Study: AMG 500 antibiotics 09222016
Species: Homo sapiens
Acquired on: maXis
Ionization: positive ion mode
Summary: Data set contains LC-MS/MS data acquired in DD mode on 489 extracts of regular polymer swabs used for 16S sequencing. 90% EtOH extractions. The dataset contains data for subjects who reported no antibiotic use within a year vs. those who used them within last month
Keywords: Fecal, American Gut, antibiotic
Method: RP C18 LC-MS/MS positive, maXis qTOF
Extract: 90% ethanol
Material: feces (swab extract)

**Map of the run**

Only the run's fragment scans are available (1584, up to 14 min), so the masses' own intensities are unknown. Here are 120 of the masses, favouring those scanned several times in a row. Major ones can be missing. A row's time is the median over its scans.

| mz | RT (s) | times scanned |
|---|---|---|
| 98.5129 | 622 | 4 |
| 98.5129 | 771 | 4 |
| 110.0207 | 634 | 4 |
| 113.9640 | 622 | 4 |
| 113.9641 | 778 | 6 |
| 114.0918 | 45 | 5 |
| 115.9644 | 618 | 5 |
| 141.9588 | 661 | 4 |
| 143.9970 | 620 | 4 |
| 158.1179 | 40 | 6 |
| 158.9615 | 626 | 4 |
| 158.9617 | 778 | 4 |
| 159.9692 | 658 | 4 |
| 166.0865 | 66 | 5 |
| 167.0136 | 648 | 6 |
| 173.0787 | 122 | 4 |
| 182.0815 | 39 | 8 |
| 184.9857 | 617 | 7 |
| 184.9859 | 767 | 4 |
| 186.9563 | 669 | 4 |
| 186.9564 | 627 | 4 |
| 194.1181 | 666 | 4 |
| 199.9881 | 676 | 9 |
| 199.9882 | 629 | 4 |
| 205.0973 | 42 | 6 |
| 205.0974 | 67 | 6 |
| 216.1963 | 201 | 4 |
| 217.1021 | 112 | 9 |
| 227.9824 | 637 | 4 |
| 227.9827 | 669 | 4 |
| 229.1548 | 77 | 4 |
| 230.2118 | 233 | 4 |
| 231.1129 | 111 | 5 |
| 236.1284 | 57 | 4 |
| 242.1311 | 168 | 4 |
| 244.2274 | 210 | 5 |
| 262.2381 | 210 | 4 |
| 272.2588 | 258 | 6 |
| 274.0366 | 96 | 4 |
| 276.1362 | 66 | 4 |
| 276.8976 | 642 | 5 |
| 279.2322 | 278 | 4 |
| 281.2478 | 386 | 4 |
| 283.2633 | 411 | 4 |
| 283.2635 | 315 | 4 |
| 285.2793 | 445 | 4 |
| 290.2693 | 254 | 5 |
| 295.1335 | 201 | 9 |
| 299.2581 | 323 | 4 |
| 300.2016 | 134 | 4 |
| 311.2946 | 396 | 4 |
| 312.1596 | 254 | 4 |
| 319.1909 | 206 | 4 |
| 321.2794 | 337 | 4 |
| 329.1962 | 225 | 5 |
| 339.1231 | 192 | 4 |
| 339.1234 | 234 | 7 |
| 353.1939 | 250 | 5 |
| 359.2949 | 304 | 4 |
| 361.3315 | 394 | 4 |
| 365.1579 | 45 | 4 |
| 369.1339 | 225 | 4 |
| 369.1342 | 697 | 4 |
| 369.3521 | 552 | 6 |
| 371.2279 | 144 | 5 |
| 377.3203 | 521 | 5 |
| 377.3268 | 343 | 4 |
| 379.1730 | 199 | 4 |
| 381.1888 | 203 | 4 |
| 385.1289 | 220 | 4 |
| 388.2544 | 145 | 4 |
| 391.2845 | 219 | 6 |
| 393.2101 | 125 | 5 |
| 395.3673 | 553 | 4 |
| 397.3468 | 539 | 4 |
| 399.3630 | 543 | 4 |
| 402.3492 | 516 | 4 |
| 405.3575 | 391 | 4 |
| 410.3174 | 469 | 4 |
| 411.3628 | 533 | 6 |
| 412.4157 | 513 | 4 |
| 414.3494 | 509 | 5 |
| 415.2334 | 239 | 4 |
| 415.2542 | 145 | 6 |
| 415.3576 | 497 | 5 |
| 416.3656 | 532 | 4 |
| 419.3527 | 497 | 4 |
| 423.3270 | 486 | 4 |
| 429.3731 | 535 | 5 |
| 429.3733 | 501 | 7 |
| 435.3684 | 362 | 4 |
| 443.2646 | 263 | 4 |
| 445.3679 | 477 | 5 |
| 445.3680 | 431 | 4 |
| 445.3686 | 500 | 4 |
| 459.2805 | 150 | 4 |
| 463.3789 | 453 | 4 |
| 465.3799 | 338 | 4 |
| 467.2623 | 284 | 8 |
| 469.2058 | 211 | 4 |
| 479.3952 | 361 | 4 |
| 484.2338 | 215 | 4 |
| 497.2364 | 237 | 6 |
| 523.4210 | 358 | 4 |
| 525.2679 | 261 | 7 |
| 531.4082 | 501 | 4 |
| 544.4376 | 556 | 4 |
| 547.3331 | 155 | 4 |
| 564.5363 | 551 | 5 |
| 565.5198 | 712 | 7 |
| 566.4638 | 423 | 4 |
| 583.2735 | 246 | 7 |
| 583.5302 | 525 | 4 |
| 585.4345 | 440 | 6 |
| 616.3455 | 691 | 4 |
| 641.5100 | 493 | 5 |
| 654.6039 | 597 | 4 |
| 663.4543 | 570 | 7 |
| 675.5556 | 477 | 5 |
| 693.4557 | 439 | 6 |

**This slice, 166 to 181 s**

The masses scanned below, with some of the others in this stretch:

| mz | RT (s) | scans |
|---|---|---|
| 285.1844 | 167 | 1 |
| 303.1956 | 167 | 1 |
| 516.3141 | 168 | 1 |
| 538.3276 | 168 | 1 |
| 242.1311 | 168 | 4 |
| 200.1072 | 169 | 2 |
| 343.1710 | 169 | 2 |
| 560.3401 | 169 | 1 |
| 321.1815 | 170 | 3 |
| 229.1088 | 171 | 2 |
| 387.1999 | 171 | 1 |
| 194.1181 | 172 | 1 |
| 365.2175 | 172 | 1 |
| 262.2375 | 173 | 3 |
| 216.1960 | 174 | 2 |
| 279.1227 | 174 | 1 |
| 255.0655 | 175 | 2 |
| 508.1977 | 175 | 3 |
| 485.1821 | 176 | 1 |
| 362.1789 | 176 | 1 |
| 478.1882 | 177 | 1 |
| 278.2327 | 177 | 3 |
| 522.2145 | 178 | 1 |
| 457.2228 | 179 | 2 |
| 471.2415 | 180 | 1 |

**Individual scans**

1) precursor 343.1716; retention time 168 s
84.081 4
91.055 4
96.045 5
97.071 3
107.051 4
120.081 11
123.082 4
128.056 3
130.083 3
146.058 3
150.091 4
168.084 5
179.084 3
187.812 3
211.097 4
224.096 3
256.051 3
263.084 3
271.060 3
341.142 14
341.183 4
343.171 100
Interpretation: Fragments with one fitting formula: 120.081 C8H10N+, 84.081 C5H10N+.

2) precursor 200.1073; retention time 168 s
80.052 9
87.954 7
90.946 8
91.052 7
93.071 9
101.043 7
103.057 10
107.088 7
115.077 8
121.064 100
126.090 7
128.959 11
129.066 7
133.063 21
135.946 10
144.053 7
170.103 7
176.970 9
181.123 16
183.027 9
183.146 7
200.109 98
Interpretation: Ion formula probably C13H14NO+. This scan alone may not settle the call.

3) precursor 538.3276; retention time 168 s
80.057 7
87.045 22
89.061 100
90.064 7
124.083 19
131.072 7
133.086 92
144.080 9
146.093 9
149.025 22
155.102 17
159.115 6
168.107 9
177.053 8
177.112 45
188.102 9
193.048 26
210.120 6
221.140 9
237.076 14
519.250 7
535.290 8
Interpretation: Fragments with one fitting formula: 133.086 C6H13O3+, 87.045 C4H7O2+.

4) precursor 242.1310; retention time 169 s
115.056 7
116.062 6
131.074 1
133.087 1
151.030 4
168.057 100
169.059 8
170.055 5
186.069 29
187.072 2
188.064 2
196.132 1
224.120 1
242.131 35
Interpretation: C13H20ClNO, seen as [M+H]+; assigned to threo-Dihydrobupropion, CC(NC(C)(C)C)C(O)c1cccc(Cl)c1. Likely class: Benzene and substituted derivatives.
Peak assignments:
242.131 = C13H21ClNO+ (precursor)
186.069 = C9H13ClNO+ (C4H8 lost)
168.057 = C9H11ClN+ (C4H10O lost)
Ranked candidates for C13H20ClNO [M+H]+:
threo-Dihydrobupropion, CC(NC(C)(C)C)C(O)c1cccc(Cl)c1 96%
something else 4%

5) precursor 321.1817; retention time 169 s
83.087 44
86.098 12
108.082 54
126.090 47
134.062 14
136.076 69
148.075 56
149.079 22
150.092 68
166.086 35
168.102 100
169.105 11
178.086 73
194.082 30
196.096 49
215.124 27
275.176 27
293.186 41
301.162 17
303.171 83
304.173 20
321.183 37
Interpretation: Likely formula C17H24N2O4 ([M+H]+, ion C17H25N2O4+).
Peak assignments:
321.183 = C17H25N2O4+ (precursor)
303.171 = C17H23N2O3+ (H2O lost)
293.186 = C16H25N2O3+ (CO lost)
275.176 = C16H23N2O2+ (CH2O2 lost)
196.096 = C10H14NO3+
194.082 = C10H12NO3+
178.086 = C10H12NO2+
168.102 = C9H14NO2+
166.086 = C9H12NO2+
150.092 = C9H12NO+
148.075 = C9H10NO+
136.076 = C8H10NO+
108.082 = C7H10N+

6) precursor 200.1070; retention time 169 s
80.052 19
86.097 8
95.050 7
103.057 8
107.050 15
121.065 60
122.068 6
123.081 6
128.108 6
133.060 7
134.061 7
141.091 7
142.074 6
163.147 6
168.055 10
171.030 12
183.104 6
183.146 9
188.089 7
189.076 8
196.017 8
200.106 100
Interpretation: Fragments with one fitting formula: 121.065 C8H9O+, 95.050 C6H7O+, 86.097 C5H12N+.

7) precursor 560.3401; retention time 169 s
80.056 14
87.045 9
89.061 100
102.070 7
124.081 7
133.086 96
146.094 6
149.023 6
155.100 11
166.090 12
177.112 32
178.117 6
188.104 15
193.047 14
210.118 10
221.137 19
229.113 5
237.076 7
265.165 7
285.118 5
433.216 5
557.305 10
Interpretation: Fragments with one fitting formula: 133.086 C6H13O3+, 87.045 C4H7O2+.

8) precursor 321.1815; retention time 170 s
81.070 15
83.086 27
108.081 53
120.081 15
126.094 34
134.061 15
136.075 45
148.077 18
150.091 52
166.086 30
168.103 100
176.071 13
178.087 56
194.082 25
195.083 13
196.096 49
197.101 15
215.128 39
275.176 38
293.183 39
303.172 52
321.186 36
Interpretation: Ion formula probably C17H25N2O4+.
Peak assignments:
303.172 = C17H23N2O3+ (H2O lost)
275.176 = C16H23N2O2+ (CH2O2 lost)
215.128 = C11H19O4+
196.096 = C10H14NO3+
194.082 = C10H12NO3+
178.087 = C10H12NO2+
176.071 = C10H10NO2+
168.103 = C9H14NO2+
166.086 = C9H12NO2+
150.091 = C9H12NO+
134.061 = C8H8NO+
120.081 = C8H10N+
108.081 = C7H10N+
83.086 = C6H11+
81.070 = C6H9+

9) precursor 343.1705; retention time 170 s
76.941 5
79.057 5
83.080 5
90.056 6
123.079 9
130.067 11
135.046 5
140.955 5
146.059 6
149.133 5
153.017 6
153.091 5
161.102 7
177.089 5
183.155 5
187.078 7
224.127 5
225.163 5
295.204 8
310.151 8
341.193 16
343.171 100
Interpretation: Fragments with one fitting formula: 153.091 C9H13O2+, 149.133 C11H17+.

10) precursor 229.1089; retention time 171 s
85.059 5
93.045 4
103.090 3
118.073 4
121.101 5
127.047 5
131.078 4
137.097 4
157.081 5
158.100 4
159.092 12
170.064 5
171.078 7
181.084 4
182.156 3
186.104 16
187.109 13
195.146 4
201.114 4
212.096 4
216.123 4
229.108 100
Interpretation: The ion is C12H13N4O+. This scan alone may not settle the call.

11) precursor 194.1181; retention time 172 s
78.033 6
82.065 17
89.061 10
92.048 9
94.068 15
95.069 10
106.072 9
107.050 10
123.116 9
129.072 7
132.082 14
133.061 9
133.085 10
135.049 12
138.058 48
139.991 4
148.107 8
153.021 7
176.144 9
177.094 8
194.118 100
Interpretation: Likely formula C11H15NO2 ([M+H]+, ion C11H16NO2+).

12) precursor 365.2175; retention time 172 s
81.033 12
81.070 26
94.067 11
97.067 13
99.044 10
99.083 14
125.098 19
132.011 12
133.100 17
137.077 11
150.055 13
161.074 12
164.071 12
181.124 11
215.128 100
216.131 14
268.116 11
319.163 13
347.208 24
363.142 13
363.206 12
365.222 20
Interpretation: The ion is C17H33O8+. This scan alone may not settle the call.

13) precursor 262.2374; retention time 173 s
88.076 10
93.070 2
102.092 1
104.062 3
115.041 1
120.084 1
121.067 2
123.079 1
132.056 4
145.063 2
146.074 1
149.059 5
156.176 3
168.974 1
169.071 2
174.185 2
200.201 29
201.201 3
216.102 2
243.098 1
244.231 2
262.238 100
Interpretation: Likely formula C14H31NO3 ([M+H]+, ion C14H32NO3+). This scan alone may not settle the call.
Peak assignments:
262.238 = C14H32NO3+ (precursor)
200.201 = C12H26NO+ (C2H6O2 lost)
174.185 = C10H24NO+ (C4H8O2 lost)
102.092 = C5H12NO+
93.070 = C7H9+
88.076 = C4H10NO+

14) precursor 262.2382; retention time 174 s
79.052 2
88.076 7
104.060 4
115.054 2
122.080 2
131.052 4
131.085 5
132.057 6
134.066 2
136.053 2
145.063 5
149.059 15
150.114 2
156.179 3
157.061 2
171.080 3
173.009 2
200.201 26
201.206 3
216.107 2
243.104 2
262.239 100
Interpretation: Ion formula probably C14H32NO3+. This scan alone may not settle the call.

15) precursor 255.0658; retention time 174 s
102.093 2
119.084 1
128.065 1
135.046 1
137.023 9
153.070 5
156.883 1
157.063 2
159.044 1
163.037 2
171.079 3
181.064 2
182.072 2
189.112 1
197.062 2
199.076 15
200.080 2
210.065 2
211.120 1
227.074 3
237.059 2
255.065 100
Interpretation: The ion is C15H11O4+.
Peak assignments:
255.065 = C15H11O4+ (precursor)
199.076 = C13H11O2+ (C2O2 lost)
182.072 = C13H10O+•
181.064 = C13H9O+ (C2H2O3 lost)
159.044 = C10H7O2+ (C5H4O2 lost)
153.070 = C12H9+
137.023 = C7H5O3+

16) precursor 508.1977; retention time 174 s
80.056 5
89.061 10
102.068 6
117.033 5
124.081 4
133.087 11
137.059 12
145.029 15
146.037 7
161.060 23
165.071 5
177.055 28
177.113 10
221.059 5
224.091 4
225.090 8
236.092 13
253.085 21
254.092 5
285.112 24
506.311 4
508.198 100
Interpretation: Fragments with one fitting formula: 133.087 C6H13O3+, 117.033 C8H5O+.

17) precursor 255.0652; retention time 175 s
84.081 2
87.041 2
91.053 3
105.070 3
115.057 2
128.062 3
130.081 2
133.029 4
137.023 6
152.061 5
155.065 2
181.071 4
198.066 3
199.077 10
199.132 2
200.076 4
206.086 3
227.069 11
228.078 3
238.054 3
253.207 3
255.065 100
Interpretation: Fragments with one fitting formula: 84.081 C5H10N+.

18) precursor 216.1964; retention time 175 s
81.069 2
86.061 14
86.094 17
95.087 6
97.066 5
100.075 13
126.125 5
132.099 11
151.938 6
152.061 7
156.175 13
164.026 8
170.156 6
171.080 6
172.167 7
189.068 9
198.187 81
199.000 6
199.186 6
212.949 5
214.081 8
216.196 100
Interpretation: The ion is C12H26NO2+. This scan alone may not settle the call.

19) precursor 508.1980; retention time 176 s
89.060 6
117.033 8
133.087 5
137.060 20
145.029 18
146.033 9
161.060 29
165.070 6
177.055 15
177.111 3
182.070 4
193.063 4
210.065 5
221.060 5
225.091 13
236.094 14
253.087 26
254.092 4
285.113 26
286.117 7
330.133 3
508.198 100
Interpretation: Fragments with one fitting formula: 165.070 C13H9+, 137.060 C8H9O2+, 89.060 C4H9O2+.

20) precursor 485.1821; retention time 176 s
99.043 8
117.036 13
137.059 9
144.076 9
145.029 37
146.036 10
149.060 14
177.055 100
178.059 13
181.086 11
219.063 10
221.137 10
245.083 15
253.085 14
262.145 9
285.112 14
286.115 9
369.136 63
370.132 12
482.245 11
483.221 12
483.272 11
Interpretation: Ranked ion formulas (unconfirmed): C27H25N4O5+ 0.14.

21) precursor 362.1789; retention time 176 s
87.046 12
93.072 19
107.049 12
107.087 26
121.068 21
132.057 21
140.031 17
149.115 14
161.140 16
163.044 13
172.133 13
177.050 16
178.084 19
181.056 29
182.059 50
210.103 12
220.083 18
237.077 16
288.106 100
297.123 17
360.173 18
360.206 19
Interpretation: Fragments with one fitting formula: 172.133 C9H18NO2+, 161.140 C6H17N4O+, 107.049 C7H7O+.

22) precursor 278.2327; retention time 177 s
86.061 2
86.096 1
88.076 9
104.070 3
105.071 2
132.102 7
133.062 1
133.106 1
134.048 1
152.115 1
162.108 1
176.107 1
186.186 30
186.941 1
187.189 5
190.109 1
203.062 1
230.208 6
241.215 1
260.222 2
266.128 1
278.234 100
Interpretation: Ion formula probably C14H32NO4+. This ion alone may not settle the call.
Peak assignments:
278.234 = C14H32NO4+ (precursor)
260.222 = C14H30NO3+ (H2O lost)
186.186 = C11H24NO+ (C3H8O3 lost)
132.102 = C6H14NO2+
105.071 = C8H9+
104.070 = C4H10NO2+
88.076 = C4H10NO+
86.061 = C4H8NO+

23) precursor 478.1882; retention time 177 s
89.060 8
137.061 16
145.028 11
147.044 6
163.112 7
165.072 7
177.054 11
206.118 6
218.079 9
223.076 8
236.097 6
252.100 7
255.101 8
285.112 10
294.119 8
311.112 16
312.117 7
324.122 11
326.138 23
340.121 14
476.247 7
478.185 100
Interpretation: Fragments with one fitting formula: 163.112 C11H15O+, 89.060 C4H9O2+.

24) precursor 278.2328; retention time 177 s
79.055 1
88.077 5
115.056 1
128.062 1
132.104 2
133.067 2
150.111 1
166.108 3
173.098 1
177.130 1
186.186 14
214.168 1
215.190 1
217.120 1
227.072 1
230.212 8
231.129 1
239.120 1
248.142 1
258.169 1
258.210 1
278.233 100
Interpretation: Ion formula probably C14H32NO4+.
Peak assignments:
278.233 = C14H32NO4+ (precursor)
230.212 = C13H28NO2+ (CH4O2 lost)
186.186 = C11H24NO+ (C3H8O3 lost)
166.108 = C6H16NO4+
79.055 = C6H7+

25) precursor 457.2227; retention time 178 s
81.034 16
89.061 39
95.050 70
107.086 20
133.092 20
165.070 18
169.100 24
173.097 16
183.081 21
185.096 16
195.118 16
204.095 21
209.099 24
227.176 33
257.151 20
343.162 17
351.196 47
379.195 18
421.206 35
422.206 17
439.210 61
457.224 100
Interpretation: Ion formula probably C26H33O7+.

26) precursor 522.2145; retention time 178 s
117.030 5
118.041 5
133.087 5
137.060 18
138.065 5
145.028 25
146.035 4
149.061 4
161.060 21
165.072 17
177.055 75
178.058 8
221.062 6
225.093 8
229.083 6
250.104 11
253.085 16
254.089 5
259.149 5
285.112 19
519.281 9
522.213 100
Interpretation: Fragments with one fitting formula: 146.035 C7H4N3O+, 118.041 C6H4N3+.

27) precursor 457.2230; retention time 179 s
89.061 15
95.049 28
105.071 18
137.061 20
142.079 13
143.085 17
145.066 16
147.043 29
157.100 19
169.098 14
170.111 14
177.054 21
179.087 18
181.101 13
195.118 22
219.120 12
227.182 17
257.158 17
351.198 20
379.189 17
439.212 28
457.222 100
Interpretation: Ion formula probably C26H33O7+.

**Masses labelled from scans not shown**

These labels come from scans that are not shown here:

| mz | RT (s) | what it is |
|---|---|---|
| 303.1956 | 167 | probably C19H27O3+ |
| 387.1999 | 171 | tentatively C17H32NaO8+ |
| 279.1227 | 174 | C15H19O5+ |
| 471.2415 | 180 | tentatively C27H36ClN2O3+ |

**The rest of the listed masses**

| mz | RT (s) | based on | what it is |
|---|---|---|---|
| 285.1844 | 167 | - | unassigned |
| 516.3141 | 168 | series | probably an ethoxylated polymer, in a series with steps of C2H4O |
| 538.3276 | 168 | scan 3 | unassigned |
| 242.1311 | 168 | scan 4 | threo-Dihydrobupropion, C13H20ClNO [M+H]+ |
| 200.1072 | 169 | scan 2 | tentatively C13H14NO+ |
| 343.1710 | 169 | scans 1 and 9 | unassigned |
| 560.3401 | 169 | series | probably an ethoxylated polymer, in a series with steps of C2H4O |
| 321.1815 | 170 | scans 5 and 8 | probably C17H24N2O4 [M+H]+ |
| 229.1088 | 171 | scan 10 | probably C12H13N4O+ |
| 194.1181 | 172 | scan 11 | probably C11H15NO2 [M+H]+ |
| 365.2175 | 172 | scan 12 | probably C17H33O8+ |
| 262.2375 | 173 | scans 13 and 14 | probably C14H31NO3 [M+H]+ |
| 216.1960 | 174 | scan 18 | probably C12H26NO2+ |
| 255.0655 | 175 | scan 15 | C15H11O4+ |
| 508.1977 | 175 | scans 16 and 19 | unassigned |
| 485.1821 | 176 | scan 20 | unassigned |
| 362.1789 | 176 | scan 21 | unassigned |
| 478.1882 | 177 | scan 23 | unassigned |
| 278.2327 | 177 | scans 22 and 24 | tentatively C14H32NO4+ |
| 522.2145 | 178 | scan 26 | unassigned |
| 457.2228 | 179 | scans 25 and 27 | tentatively C26H33O7+ |